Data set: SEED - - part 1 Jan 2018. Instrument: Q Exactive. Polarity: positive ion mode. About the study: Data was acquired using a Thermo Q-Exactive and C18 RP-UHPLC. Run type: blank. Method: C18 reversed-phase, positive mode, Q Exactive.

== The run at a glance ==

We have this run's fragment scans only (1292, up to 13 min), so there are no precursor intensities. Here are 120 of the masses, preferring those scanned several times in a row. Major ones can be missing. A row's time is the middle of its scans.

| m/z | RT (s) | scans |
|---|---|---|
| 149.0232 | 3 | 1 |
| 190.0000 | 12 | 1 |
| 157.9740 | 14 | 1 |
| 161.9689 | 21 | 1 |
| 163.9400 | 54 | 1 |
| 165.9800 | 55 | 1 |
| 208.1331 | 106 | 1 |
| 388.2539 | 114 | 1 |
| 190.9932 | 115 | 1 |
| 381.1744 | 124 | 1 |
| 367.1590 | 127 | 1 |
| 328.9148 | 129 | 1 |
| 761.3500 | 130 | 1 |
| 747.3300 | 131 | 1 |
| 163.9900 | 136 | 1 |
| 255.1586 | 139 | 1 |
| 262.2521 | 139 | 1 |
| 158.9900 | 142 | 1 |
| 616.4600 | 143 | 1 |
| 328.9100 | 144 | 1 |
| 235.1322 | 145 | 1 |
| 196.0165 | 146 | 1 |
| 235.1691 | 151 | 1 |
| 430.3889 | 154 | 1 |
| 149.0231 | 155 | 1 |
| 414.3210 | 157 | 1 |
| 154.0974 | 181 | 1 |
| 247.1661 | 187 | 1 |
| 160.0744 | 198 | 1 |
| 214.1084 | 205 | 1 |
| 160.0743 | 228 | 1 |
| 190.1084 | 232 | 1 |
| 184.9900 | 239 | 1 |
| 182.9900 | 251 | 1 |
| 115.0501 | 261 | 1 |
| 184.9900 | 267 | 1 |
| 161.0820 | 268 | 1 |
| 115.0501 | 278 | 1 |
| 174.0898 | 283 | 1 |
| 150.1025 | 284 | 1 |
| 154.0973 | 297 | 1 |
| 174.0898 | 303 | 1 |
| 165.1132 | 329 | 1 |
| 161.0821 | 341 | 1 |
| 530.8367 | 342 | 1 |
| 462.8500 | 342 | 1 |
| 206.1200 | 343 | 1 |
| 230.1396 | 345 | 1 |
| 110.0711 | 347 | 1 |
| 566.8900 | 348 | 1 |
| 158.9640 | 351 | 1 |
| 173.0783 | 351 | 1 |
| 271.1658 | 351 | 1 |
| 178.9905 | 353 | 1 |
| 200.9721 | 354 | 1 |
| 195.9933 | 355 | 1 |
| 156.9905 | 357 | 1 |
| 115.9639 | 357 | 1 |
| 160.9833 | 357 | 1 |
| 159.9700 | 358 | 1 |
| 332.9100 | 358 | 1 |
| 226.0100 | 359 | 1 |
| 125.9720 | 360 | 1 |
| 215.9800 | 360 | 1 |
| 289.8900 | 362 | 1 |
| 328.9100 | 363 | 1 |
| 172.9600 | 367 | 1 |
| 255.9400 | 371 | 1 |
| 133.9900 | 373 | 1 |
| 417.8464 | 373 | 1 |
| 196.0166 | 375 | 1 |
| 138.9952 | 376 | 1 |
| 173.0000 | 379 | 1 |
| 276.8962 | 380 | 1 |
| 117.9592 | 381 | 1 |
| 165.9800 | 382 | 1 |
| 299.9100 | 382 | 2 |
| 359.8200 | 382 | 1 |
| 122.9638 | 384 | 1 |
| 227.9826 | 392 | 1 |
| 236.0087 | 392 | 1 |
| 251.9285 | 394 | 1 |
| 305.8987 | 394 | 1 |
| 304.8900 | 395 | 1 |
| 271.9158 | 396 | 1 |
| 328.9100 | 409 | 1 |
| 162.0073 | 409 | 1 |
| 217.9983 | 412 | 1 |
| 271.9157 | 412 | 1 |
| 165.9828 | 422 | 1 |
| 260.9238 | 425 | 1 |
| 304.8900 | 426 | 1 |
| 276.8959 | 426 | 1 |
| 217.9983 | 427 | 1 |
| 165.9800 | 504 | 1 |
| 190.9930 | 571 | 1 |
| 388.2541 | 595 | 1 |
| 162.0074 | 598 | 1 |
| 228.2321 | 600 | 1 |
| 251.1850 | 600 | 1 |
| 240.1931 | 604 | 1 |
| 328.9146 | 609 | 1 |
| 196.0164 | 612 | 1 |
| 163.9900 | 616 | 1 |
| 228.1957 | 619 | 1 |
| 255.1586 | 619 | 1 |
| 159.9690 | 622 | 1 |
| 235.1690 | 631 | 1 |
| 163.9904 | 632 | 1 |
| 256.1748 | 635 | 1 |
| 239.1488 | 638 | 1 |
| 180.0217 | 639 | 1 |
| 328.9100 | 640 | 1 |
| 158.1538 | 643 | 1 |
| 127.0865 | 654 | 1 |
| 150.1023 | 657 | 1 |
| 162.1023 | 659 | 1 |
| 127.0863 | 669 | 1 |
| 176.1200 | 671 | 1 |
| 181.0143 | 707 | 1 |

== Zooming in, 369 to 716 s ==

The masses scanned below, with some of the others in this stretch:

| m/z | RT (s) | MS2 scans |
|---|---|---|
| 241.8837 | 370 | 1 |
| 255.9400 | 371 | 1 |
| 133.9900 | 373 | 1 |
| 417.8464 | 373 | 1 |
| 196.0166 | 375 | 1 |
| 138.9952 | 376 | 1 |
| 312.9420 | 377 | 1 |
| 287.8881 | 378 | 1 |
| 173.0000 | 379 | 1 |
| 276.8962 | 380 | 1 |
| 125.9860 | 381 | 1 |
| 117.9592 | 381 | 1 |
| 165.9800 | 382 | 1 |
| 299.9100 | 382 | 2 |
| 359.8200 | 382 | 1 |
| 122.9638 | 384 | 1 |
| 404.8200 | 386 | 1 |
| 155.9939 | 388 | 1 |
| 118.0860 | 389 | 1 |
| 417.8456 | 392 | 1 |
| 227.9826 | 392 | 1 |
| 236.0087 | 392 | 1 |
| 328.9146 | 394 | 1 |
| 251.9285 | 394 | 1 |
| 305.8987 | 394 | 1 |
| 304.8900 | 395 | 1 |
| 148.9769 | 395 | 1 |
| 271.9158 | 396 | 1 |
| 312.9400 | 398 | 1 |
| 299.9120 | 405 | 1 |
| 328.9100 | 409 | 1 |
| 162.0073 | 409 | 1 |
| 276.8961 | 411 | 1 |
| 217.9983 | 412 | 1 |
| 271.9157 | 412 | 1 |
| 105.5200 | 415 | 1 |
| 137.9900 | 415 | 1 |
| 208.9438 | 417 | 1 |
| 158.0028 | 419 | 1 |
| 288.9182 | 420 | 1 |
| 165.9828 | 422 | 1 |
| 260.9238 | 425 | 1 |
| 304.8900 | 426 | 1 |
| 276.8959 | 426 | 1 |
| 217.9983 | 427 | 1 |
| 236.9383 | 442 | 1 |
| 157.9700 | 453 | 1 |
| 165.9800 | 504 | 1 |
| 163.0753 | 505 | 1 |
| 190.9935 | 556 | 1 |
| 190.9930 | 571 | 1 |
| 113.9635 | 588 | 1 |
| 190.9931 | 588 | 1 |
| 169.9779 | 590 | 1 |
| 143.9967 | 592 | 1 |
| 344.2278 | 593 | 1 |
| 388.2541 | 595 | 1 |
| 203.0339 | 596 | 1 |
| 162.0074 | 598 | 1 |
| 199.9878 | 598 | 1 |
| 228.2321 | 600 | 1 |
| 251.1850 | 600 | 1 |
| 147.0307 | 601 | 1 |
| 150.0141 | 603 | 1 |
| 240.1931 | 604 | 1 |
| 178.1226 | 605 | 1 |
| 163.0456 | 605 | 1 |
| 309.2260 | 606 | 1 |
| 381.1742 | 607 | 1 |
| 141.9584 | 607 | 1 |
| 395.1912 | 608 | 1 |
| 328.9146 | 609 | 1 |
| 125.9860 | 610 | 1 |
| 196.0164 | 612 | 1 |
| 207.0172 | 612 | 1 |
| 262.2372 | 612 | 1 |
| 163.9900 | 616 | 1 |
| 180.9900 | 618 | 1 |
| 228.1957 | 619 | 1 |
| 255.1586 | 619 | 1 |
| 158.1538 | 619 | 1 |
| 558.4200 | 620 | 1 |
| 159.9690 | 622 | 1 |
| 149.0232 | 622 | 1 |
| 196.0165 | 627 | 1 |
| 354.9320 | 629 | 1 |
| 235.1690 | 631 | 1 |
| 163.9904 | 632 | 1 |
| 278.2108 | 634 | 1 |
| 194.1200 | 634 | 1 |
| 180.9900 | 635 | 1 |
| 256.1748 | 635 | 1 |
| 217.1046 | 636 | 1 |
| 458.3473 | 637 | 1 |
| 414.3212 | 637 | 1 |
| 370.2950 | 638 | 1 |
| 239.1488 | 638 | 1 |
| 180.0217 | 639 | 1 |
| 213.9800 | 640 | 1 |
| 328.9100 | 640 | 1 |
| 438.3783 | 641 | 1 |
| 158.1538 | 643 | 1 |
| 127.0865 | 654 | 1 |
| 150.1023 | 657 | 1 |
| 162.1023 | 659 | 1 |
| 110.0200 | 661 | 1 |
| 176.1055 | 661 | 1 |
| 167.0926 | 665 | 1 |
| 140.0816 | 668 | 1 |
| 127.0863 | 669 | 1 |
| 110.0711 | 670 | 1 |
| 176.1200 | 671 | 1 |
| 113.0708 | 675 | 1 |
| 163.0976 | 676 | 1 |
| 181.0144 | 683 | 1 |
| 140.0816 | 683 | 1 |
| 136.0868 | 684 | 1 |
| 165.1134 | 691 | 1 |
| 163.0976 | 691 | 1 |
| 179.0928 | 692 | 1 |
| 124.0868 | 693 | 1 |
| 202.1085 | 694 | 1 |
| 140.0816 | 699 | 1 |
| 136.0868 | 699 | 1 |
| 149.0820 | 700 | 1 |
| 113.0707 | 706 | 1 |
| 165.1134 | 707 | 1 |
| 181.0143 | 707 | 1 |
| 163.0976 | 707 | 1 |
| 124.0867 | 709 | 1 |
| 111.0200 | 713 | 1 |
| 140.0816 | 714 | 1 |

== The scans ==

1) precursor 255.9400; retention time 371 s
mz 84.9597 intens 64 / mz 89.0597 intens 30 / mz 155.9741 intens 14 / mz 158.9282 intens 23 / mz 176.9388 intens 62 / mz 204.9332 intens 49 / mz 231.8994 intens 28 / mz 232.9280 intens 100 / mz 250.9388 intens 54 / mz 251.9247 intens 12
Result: Reads as inorganic or metal-containing ion.

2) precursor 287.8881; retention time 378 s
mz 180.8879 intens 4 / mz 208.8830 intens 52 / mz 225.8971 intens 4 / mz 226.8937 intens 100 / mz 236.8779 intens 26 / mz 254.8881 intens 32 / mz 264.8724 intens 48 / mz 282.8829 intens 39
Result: Reads as inorganic or metal-containing ion.

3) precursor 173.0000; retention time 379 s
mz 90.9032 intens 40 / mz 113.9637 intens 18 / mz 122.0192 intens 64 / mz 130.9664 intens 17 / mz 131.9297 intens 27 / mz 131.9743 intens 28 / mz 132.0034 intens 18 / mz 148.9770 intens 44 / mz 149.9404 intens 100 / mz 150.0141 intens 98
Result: Reads as inorganic or metal-containing ion.

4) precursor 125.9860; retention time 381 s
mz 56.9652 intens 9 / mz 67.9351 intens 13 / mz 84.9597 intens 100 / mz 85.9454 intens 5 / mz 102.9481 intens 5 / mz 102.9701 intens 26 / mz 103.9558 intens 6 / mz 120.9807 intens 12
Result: Reads as calcium adduct ion (CaC3H4NO2+).

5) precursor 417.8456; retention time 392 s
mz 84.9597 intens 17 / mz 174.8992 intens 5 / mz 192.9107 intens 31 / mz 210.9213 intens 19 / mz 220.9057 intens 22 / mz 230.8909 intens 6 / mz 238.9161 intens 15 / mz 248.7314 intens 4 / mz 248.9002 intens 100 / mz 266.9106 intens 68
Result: Reads as inorganic or metal-containing ion.

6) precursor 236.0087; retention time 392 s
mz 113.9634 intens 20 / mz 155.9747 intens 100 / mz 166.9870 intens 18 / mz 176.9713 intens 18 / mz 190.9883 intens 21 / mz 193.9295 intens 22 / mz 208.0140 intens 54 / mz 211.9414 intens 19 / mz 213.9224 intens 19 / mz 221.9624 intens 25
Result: Reads as inorganic or metal-containing ion.

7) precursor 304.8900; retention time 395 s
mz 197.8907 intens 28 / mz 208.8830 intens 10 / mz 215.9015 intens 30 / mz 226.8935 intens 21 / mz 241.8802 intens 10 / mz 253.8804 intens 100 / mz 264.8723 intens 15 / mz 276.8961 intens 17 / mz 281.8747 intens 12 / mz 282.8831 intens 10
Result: Reads as inorganic or metal-containing ion.

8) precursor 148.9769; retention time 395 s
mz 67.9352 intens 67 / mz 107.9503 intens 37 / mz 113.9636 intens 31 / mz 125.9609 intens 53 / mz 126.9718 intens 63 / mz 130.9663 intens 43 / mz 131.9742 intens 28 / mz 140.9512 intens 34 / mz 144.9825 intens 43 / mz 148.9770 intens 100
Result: Reads as inorganic or metal-containing ion.

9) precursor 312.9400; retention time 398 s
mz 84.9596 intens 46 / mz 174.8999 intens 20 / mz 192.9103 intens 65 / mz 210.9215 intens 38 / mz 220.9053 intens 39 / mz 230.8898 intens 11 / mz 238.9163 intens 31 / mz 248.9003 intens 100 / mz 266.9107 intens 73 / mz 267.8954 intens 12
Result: Reads as inorganic or metal-containing ion.

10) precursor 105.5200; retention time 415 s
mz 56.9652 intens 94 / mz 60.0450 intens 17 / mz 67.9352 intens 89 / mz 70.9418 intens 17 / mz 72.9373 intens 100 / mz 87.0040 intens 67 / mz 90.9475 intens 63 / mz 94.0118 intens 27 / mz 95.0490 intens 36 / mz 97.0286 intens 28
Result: Formula: undetermined. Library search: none.

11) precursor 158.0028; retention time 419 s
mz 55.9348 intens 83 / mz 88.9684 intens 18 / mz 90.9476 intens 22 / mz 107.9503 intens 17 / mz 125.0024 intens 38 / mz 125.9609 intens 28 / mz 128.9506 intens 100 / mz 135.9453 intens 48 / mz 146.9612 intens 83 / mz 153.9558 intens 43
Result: Reads as inorganic or metal-containing ion.

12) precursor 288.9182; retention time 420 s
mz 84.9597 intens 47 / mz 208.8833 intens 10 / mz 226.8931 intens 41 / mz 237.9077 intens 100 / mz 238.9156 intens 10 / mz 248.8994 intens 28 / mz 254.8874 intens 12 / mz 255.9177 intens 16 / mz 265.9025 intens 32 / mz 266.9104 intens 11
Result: Reads as inorganic or metal-containing ion.

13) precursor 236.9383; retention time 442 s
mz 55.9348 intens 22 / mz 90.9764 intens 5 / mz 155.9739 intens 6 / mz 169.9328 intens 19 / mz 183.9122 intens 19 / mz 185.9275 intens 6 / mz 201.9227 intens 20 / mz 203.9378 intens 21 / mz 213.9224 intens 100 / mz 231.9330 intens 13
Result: Reads as inorganic or metal-containing ion.

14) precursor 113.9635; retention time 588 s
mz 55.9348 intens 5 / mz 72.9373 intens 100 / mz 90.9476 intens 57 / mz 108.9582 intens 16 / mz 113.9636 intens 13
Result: Reads as iron adduct ion (FeC2H4NO+).

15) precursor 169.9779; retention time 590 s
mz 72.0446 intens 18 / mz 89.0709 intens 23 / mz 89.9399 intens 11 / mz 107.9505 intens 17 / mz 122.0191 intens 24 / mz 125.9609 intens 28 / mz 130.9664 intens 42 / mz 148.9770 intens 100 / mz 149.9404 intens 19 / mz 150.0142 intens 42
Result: Reads as inorganic or metal-containing ion.

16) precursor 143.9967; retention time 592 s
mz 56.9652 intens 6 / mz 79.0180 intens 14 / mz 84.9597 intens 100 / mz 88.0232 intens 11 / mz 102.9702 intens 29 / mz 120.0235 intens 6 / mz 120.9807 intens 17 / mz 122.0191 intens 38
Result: Reads as inorganic or metal-containing ion.

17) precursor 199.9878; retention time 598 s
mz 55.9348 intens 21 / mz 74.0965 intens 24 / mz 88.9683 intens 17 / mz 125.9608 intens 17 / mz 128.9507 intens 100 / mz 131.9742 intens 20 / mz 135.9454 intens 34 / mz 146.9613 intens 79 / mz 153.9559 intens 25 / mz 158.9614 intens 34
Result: Reads as inorganic or metal-containing ion.

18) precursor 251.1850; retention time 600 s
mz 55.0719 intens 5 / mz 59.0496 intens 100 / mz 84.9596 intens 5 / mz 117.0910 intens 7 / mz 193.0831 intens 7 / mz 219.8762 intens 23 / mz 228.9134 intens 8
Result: Tentatively Tetrapropylene glycol, CC(O)COC(C)COC(C)COC(C)CO or a related isomer (C12H26O5, [M+H]+).
Possible structures for C12H26O5 [M+H]+ (probability):
Tetrapropylene glycol, CC(O)COC(C)COC(C)COC(C)CO (0.36)
CC(O)COC(C)COCC(C)OCC(C)O (0.04)
something else (0.60)
Peak formulas, by exact mass:
59.0496 C3H7O+
117.0910 C6H13O2+

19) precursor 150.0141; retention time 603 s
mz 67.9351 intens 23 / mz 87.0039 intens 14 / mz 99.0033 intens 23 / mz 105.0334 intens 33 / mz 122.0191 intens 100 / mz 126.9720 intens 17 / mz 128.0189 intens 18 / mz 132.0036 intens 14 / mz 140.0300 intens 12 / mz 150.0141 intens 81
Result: Reads as magnesium adduct ion (MgC4H7O3Na+).

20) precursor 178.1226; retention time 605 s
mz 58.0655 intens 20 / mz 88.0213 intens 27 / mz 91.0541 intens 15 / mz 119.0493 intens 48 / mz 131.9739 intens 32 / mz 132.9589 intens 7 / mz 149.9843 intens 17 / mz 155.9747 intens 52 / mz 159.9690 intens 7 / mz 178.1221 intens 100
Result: The ion is C11H16NO+.

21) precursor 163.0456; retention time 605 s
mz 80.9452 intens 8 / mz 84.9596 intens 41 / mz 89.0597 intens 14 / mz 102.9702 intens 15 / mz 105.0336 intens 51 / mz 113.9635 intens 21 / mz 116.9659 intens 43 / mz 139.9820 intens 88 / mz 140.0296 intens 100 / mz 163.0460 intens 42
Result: Formula: undetermined. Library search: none.

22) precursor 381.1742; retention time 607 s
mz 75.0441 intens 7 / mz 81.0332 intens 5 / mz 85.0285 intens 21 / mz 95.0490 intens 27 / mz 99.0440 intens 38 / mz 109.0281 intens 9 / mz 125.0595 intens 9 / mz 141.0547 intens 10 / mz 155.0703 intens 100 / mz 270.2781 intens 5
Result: The ion is C16H29O10+. This scan alone may not settle the call.
Possible structures for C16H30O11 [M+H-H2O]+ (probability):
COCC1OC(OC2C(COC)OC(O)C(OC)C2O)C(OC)C(O)C1O (0.25)
COCC1OC(OC2C(COC)OC(O)C(O)C2OC)C(O)C(OC)C1O (0.10)
something else (0.65)
Peak formulas, by exact mass:
75.0441 C3H7O2+
81.0332 C5H5O+
85.0285 C4H5O2+
95.0490 C6H7O+
99.0440 C5H7O2+
109.0281 C6H5O2+
125.0595 C7H9O2+
141.0547 C7H9O3+
155.0703 C8H11O3+

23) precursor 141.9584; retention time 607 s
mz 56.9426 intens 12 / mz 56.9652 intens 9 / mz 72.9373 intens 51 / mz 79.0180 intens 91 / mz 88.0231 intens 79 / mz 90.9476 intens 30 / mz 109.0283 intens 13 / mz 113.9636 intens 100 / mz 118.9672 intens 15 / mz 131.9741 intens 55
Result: Reads as inorganic or metal-containing ion.

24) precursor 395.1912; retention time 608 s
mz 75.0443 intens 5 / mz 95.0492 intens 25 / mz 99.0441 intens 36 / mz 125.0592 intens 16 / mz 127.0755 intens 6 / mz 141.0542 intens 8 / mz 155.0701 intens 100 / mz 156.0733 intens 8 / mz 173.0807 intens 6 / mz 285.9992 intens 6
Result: Likely formula C17H30O10 ([M+H]+, ion C17H31O10+).
Possible structures for C17H30O10 [M+H]+ (probability):
COCC1OC(OC2C3COC(O3)C(OC)C2OC)C(OC)C(OC)C1O (in silico) (0.10)
COCC1OC(OC2C3COC(O3)C(O)C2OC)C(OC)C(OC)C1OC (in silico) (0.03)
COCC1OC(OC2C=C(OC)C(O)OC2CO)C(OC)C(OC)C1OC (0.03)
COCC1OC(OC2C3COC(O3)C(OC)C2OC)C(O)C(OC)C1OC (in silico) (0.03)
something else (0.81)
Peak formulas, by exact mass:
75.0443 C3H7O2+
95.0492 C6H7O+
99.0441 C5H7O2+
125.0592 C7H9O2+
127.0755 C7H11O2+
141.0542 C7H9O3+
155.0701 C8H11O3+
173.0807 C8H13O4+

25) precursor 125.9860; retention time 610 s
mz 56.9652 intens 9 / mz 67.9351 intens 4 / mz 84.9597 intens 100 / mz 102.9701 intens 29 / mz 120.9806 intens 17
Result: Reads as calcium adduct ion (CaC3H4NO2+).

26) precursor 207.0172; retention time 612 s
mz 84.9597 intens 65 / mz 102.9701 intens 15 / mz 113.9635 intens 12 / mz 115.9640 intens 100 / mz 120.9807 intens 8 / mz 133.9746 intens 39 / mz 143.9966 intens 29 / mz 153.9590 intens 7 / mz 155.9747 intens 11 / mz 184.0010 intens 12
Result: Reads as inorganic or metal-containing ion.

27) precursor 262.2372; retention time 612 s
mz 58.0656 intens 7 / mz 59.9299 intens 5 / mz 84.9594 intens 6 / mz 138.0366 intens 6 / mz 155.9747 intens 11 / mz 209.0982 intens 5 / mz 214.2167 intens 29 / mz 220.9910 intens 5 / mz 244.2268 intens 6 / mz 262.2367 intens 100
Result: Mass differences fit H2O to 244.2268. Formula: undetermined. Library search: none.

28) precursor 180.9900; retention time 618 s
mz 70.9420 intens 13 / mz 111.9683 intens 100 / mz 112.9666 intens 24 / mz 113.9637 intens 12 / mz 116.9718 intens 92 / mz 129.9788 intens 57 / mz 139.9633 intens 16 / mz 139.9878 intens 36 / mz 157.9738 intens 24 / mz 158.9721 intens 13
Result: Reads as inorganic or metal-containing ion.

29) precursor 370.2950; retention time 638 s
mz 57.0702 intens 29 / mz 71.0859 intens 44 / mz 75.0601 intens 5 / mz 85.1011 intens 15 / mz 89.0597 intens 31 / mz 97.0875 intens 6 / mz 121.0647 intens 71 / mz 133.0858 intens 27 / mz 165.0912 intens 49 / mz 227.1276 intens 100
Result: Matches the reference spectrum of MG 18:3: C21H36O4, ion [M+NH4]+.
Peak formulas, by exact mass:
57.0702 C4H9+
71.0859 C5H11+
85.1011 C6H13+
121.0647 C8H9O+
165.0912 C10H13O2+
227.1276 C12H19O4+

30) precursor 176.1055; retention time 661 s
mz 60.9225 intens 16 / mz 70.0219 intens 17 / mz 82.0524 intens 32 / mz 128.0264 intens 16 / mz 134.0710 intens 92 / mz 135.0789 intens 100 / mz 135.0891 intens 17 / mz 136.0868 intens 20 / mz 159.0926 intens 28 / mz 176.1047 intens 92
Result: The ion is C9H15NNaO+. Another ion of the same compound would help confirm this.

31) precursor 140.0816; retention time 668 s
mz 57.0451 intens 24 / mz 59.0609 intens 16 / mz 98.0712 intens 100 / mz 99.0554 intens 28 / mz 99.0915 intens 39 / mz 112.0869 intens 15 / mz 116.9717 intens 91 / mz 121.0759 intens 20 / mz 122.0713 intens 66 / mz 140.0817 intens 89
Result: Likely formula C6H9N3O ([M+H]+, ion C6H10N3O+). Class: Organonitrogen compounds.
Peak formulas, by exact mass:
57.0451 C2H5N2+ (C4H5NO lost)
59.0609 C2H7N2+ (C4H3NO lost)
98.0712 C4H8N3+ (C2H2O lost)
99.0554 C4H7N2O+ (C2H3N lost)
112.0869 C5H10N3+ (CO lost)
122.0713 C6H8N3+ (H2O lost)
140.0817 C6H10N3O+ precursor

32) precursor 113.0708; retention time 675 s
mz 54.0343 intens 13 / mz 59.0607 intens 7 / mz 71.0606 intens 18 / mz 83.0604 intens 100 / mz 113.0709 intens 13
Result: Likely formula C5H8N2O ([M+H]+, ion C5H9N2O+).
Peak formulas, by exact mass:
54.0343 C3H4N+ (C2H5NO lost)
59.0607 C2H7N2+ (C3H2O lost)
71.0606 C3H7N2+ (C2H2O lost)
83.0604 C4H7N2+ (CH2O lost)
113.0709 C5H9N2O+ precursor

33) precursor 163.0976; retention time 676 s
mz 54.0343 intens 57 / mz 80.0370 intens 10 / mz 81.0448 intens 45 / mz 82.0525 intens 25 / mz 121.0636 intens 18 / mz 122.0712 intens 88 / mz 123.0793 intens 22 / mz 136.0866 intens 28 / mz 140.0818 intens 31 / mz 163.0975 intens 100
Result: The ion is C8H11N4+.
Peak formulas, by exact mass:
54.0343 C3H4N+
81.0448 C4H5N2+ (C4H6N2 lost)
122.0712 C6H8N3+ (C2H3N lost)
136.0866 C7H10N3+ (HCN lost)
163.0975 C8H11N4+ precursor

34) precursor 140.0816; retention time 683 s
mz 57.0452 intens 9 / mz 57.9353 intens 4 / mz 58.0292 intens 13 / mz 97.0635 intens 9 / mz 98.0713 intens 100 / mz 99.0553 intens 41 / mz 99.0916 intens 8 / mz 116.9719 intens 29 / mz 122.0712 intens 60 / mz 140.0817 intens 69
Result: The ion is C6H10N3O+.
Peak formulas, by exact mass:
57.0452 C2H5N2+ (C4H5NO lost)
58.0292 C2H4NO+ (C4H6N2 lost)
98.0713 C4H8N3+ (C2H2O lost)
99.0553 C4H7N2O+ (C2H3N lost)
122.0712 C6H8N3+ (H2O lost)
140.0817 C6H10N3O+ precursor

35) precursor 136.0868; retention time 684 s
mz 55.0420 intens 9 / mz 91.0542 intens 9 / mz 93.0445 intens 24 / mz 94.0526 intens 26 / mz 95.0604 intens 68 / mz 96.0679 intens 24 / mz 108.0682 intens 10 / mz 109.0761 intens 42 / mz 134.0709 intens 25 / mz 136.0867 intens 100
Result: The ion is C7H10N3+.
Peak formulas, by exact mass:
93.0445 C5H5N2+ (C2H5N lost)
95.0604 C5H7N2+ (C2H3N lost)
109.0761 C6H9N2+ (HCN lost)
136.0867 C7H10N3+ precursor

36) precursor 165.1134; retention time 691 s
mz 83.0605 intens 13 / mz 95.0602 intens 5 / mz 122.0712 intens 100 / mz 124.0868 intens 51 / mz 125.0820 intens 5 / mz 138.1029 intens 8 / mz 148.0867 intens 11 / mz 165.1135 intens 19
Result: The ion is C8H13N4+.
Peak formulas, by exact mass:
83.0605 C4H7N2+ (C4H6N2 lost)
95.0602 C5H7N2+ (C3H6N2 lost)
122.0712 C6H8N3+ (C2H5N lost)
124.0868 C6H10N3+ (C2H3N lost)
125.0820 C5H9N4+ (C3H4 lost)
138.1029 C7H12N3+ (HCN lost)
148.0867 C8H10N3+ (NH3 lost)
165.1135 C8H13N4+ precursor

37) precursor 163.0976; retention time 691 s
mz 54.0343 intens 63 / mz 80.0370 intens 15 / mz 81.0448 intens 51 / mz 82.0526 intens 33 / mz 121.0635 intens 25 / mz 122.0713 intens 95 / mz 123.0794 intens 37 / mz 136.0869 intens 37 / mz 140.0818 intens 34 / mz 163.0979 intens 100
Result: The ion is C8H11N4+.
Peak formulas, by exact mass:
54.0343 C3H4N+
81.0448 C4H5N2+ (C4H6N2 lost)
122.0713 C6H8N3+ (C2H3N lost)
136.0869 C7H10N3+ (HCN lost)
163.0979 C8H11N4+ precursor

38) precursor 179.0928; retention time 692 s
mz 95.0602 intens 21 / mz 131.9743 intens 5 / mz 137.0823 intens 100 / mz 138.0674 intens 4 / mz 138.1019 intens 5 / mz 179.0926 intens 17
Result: The ion is C8H11N4O+.
Peak formulas, by exact mass:
95.0602 C5H7N2+ (C3H4N2O lost)
137.0823 C6H9N4+ (C2H2O lost)
138.0674 C6H8N3O+ (C2H3N lost)
179.0926 C8H11N4O+ precursor

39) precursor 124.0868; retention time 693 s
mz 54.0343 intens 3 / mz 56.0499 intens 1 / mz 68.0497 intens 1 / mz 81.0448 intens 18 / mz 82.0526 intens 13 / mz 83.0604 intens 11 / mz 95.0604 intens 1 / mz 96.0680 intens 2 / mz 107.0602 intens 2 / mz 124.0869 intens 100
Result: The ion is C6H10N3+.
Peak formulas, by exact mass:
54.0343 C3H4N+ (C3H6N2 lost)
56.0499 C3H6N+ (C3H4N2 lost)
68.0497 C4H6N+ (C2H4N2 lost)
81.0448 C4H5N2+ (C2H5N lost)
83.0604 C4H7N2+ (C2H3N lost)
95.0604 C5H7N2+ (CH3N lost)
107.0602 C6H7N2+ (NH3 lost)
124.0869 C6H10N3+ precursor

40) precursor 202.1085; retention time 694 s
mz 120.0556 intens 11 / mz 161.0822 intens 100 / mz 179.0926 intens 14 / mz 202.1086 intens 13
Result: The ion is C10H12N5+.
Peak formulas, by exact mass:
120.0556 C6H6N3+ (C4H6N2 lost)
161.0822 C8H9N4+ (C2H3N lost)
202.1086 C10H12N5+ precursor

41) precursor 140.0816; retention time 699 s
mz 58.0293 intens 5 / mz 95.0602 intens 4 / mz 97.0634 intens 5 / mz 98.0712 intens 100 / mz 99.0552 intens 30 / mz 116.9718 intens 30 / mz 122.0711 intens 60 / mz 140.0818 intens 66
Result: Likely formula C6H9N3O ([M+H]+, ion C6H10N3O+). Class: Organonitrogen compounds.
Peak formulas, by exact mass:
58.0293 C2H4NO+ (C4H6N2 lost)
95.0602 C5H7N2+ (CH3NO lost)
98.0712 C4H8N3+ (C2H2O lost)
99.0552 C4H7N2O+ (C2H3N lost)
122.0711 C6H8N3+ (H2O lost)
140.0818 C6H10N3O+ precursor

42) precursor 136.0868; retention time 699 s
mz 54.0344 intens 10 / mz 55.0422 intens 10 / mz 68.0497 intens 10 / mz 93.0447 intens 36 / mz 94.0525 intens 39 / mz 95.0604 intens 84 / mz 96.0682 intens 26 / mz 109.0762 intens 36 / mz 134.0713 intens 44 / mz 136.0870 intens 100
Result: The ion is C7H10N3+.
Peak formulas, by exact mass:
54.0344 C3H4N+ (C4H6N2 lost)
68.0497 C4H6N+ (C3H4N2 lost)
93.0447 C5H5N2+ (C2H5N lost)
95.0604 C5H7N2+ (C2H3N lost)
109.0762 C6H9N2+ (HCN lost)
136.0870 C7H10N3+ precursor

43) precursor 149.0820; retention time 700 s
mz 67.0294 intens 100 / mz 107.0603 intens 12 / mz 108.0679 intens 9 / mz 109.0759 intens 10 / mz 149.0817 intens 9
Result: The ion is C7H9N4+.
Peak formulas, by exact mass:
67.0294 C3H3N2+ (C4H6N2 lost)
107.0603 C6H7N2+ (CH2N2 lost)
109.0759 C6H9N2+ (CN2 lost)
149.0817 C7H9N4+ precursor

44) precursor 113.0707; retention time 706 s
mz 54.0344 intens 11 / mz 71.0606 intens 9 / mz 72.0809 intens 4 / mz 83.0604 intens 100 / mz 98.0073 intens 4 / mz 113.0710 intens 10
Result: The ion is C5H9N2O+.
Possible structures for C5H8N2O [M+H]+ (probability):
2H-pyrimidin-1-ylmethanol, OCN1C=CC=NC1 (0.12)
N#CCCN1COC1 (in silico) (0.03)
something else (0.85)
Peak formulas, by exact mass:
54.0344 C3H4N+ (C2H5NO lost)
71.0606 C3H7N2+ (C2H2O lost)
83.0604 C4H7N2+ (CH2O lost)
113.0710 C5H9N2O+ precursor

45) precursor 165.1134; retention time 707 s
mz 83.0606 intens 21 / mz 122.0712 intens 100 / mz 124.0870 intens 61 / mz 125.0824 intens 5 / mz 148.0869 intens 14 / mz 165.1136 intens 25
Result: The ion is C8H13N4+.
Peak formulas, by exact mass:
83.0606 C4H7N2+ (C4H6N2 lost)
122.0712 C6H8N3+ (C2H5N lost)
124.0870 C6H10N3+ (C2H3N lost)
125.0824 C5H9N4+ (C3H4 lost)
148.0869 C8H10N3+ (NH3 lost)
165.1136 C8H13N4+ precursor

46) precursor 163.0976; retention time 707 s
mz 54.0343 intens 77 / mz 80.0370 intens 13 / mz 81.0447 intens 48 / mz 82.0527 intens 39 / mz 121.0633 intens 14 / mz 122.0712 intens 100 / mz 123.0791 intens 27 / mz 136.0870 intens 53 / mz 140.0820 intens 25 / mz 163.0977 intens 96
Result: The ion is C8H11N4+.
Peak formulas, by exact mass:
54.0343 C3H4N+
81.0447 C4H5N2+ (C4H6N2 lost)
122.0712 C6H8N3+ (C2H3N lost)
136.0870 C7H10N3+ (HCN lost)
163.0977 C8H11N4+ precursor

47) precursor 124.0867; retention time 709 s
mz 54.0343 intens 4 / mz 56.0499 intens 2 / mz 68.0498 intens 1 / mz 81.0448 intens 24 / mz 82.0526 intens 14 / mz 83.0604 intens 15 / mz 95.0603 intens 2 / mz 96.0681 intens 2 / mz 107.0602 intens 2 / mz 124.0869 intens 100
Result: The ion is C6H10N3+.
Peak formulas, by exact mass:
54.0343 C3H4N+ (C3H6N2 lost)
56.0499 C3H6N+ (C3H4N2 lost)
68.0498 C4H6N+ (C2H4N2 lost)
81.0448 C4H5N2+ (C2H5N lost)
83.0604 C4H7N2+ (C2H3N lost)
95.0603 C5H7N2+ (CH3N lost)
107.0602 C6H7N2+ (NH3 lost)
124.0869 C6H10N3+ precursor

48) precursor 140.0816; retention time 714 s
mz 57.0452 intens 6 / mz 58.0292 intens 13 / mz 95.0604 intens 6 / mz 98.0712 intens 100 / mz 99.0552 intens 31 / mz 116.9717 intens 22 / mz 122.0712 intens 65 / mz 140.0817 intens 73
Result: The ion is C6H10N3O+.
Peak formulas, by exact mass:
57.0452 C2H5N2+ (C4H5NO lost)
58.0292 C2H4NO+ (C4H6N2 lost)
95.0604 C5H7N2+ (CH3NO lost)
98.0712 C4H8N3+ (C2H2O lost)
99.0552 C4H7N2O+ (C2H3N lost)
122.0712 C6H8N3+ (H2O lost)
140.0817 C6H10N3O+ precursor

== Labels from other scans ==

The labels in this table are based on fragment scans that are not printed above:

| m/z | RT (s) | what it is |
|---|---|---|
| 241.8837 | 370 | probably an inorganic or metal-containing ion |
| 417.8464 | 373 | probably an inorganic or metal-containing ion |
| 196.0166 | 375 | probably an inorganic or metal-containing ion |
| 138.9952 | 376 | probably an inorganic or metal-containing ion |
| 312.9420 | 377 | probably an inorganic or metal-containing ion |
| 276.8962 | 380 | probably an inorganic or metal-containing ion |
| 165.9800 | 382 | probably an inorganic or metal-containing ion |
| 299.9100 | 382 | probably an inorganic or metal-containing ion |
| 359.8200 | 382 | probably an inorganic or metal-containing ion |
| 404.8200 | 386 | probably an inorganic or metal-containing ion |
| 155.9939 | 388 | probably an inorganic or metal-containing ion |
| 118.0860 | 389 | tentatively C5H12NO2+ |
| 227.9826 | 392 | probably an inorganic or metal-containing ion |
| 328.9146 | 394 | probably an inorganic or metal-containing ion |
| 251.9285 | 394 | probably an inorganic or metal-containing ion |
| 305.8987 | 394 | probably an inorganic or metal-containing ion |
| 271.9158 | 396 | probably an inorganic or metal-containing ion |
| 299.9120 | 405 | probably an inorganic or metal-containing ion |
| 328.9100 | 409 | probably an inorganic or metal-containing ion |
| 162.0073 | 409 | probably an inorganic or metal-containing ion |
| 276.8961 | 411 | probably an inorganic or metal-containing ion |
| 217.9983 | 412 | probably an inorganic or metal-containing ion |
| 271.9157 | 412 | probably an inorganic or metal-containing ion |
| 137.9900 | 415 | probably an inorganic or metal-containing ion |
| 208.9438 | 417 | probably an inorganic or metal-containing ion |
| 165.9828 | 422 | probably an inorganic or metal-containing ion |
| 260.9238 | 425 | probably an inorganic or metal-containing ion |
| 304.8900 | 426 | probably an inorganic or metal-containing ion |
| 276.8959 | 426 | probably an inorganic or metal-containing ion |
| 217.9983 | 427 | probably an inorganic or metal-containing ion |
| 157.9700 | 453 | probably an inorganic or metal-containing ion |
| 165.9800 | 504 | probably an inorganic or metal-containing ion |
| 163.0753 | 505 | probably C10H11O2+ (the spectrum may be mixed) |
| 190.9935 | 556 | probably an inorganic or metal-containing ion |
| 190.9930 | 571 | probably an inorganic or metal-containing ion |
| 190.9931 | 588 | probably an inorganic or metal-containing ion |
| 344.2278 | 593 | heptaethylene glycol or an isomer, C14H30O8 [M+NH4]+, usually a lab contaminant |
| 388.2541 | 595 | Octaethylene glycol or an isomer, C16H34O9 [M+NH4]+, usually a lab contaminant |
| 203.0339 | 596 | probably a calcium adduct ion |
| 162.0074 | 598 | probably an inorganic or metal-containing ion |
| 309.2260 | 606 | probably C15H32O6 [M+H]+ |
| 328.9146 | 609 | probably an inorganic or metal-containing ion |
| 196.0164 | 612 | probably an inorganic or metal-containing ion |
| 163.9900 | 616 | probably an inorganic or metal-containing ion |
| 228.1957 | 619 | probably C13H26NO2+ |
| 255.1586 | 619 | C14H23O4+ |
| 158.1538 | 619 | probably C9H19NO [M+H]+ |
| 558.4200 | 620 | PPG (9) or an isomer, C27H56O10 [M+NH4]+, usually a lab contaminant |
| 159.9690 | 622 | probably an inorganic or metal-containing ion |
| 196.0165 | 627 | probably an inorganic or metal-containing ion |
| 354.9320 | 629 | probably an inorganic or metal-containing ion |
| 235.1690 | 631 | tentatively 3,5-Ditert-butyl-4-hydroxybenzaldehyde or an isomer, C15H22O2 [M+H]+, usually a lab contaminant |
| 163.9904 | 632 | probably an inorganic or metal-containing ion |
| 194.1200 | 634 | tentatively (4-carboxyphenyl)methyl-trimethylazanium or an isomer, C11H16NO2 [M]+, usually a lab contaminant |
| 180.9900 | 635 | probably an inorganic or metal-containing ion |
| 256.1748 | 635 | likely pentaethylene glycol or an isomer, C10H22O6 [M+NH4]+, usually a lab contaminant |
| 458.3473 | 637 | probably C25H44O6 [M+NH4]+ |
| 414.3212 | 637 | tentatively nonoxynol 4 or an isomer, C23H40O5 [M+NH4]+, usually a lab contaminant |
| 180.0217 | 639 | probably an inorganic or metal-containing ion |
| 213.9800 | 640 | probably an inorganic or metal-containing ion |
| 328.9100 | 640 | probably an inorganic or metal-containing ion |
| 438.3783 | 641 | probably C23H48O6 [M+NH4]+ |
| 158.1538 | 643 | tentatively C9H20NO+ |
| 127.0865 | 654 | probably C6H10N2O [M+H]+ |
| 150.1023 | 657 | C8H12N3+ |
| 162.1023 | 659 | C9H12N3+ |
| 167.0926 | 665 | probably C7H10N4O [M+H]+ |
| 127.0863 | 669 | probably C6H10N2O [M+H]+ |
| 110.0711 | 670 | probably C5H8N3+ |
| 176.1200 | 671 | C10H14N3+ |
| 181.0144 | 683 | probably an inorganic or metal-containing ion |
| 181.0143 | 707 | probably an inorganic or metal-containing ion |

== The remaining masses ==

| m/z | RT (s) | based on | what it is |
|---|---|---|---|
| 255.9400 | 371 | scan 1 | probably an inorganic or metal-containing ion |
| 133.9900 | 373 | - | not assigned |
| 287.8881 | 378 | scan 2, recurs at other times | probably an inorganic or metal-containing ion (perhaps background, or a peak's tail) |
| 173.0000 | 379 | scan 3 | probably an inorganic or metal-containing ion |
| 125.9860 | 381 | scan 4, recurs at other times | probably a calcium adduct ion (perhaps background, or a peak's tail) |
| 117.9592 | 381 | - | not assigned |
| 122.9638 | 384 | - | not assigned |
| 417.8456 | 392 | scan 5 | probably an inorganic or metal-containing ion |
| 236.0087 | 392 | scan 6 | probably an inorganic or metal-containing ion |
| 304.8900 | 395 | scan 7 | probably an inorganic or metal-containing ion |
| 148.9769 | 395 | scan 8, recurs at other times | probably an inorganic or metal-containing ion (perhaps background, or a peak's tail) |
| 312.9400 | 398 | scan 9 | probably an inorganic or metal-containing ion |
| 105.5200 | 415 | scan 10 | not assigned |
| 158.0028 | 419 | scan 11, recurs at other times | probably an inorganic or metal-containing ion (perhaps background, or a peak's tail) |
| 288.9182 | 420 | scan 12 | probably an inorganic or metal-containing ion |
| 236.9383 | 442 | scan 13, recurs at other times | probably an inorganic or metal-containing ion (perhaps background, or a peak's tail) |
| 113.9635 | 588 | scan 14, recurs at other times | probably an iron adduct ion (perhaps background, or a peak's tail) |
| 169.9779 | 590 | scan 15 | probably an inorganic or metal-containing ion |
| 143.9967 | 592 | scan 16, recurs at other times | probably an inorganic or metal-containing ion (perhaps background, or a peak's tail) |
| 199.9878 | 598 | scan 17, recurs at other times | probably an inorganic or metal-containing ion (perhaps background, or a peak's tail) |
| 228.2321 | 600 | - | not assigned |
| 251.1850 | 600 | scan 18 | tentatively Tetrapropylene glycol or an isomer, C12H26O5 [M+H]+, usually a lab contaminant |
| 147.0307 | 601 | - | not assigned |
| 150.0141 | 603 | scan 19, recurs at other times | probably a magnesium adduct ion (perhaps background, or a peak's tail) |
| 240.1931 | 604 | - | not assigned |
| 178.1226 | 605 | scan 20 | probably C11H16NO+ |
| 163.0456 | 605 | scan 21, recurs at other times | not assigned (perhaps background, or a peak's tail) |
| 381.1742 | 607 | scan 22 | probably C16H29O10+ |
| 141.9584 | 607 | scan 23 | probably an inorganic or metal-containing ion |
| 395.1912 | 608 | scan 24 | probably C17H30O10 [M+H]+ |
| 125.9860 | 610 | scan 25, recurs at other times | probably a calcium adduct ion (perhaps background, or a peak's tail) |
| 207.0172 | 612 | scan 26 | probably an inorganic or metal-containing ion |
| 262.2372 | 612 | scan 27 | not assigned |
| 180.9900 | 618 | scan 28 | probably an inorganic or metal-containing ion |
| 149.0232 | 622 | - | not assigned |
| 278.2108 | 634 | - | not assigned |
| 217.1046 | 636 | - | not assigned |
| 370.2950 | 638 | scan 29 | putatively MG 18:3, C21H36O4 [M+NH4]+ |
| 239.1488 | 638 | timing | probably [M+H]+ of the molecule that gives 256.1748 (likely pentaethylene glycol or an isomer), usually a lab contaminant |
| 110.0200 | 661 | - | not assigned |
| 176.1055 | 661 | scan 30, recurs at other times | probably C9H15NNaO+ (perhaps background, or a peak's tail) |
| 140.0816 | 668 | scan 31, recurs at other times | probably C6H9N3O [M+H]+ (perhaps background, or a peak's tail) |
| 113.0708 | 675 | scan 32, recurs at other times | probably C5H8N2O [M+H]+ (perhaps background, or a peak's tail) |
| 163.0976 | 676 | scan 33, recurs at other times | C8H11N4+ (perhaps background, or a peak's tail) |
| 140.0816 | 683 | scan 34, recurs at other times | C6H10N3O+ (perhaps background, or a peak's tail) |
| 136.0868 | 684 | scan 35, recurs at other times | C7H10N3+ (perhaps background, or a peak's tail) |
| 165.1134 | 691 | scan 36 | C8H13N4+ |
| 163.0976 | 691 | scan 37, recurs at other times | C8H11N4+ (perhaps background, or a peak's tail) |
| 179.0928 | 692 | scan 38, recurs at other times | C8H11N4O+ (perhaps background, or a peak's tail) |
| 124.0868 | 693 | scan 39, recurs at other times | C6H10N3+ (perhaps background, or a peak's tail) |
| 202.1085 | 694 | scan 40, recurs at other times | C10H12N5+ (perhaps background, or a peak's tail) |
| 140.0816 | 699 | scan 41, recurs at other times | probably C6H9N3O [M+H]+ (perhaps background, or a peak's tail) |
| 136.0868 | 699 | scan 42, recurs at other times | C7H10N3+ (perhaps background, or a peak's tail) |
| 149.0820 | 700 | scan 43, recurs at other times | C7H9N4+ (perhaps background, or a peak's tail) |
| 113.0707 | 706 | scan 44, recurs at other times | C5H9N2O+ (perhaps background, or a peak's tail) |
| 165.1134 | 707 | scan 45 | C8H13N4+ |
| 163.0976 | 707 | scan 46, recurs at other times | C8H11N4+ (perhaps background, or a peak's tail) |
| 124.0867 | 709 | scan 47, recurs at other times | C6H10N3+ (perhaps background, or a peak's tail) |
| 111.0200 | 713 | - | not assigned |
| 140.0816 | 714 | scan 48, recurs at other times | C6H10N3O+ (perhaps background, or a peak's tail) |

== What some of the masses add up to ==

- At 635 s, 2 masses probably come from one molecule, likely pentaethylene glycol or an isomer (C10H22O6), usually a lab contaminant: 256.1748 [M+NH4]+ and 239.1488 [M+H]+.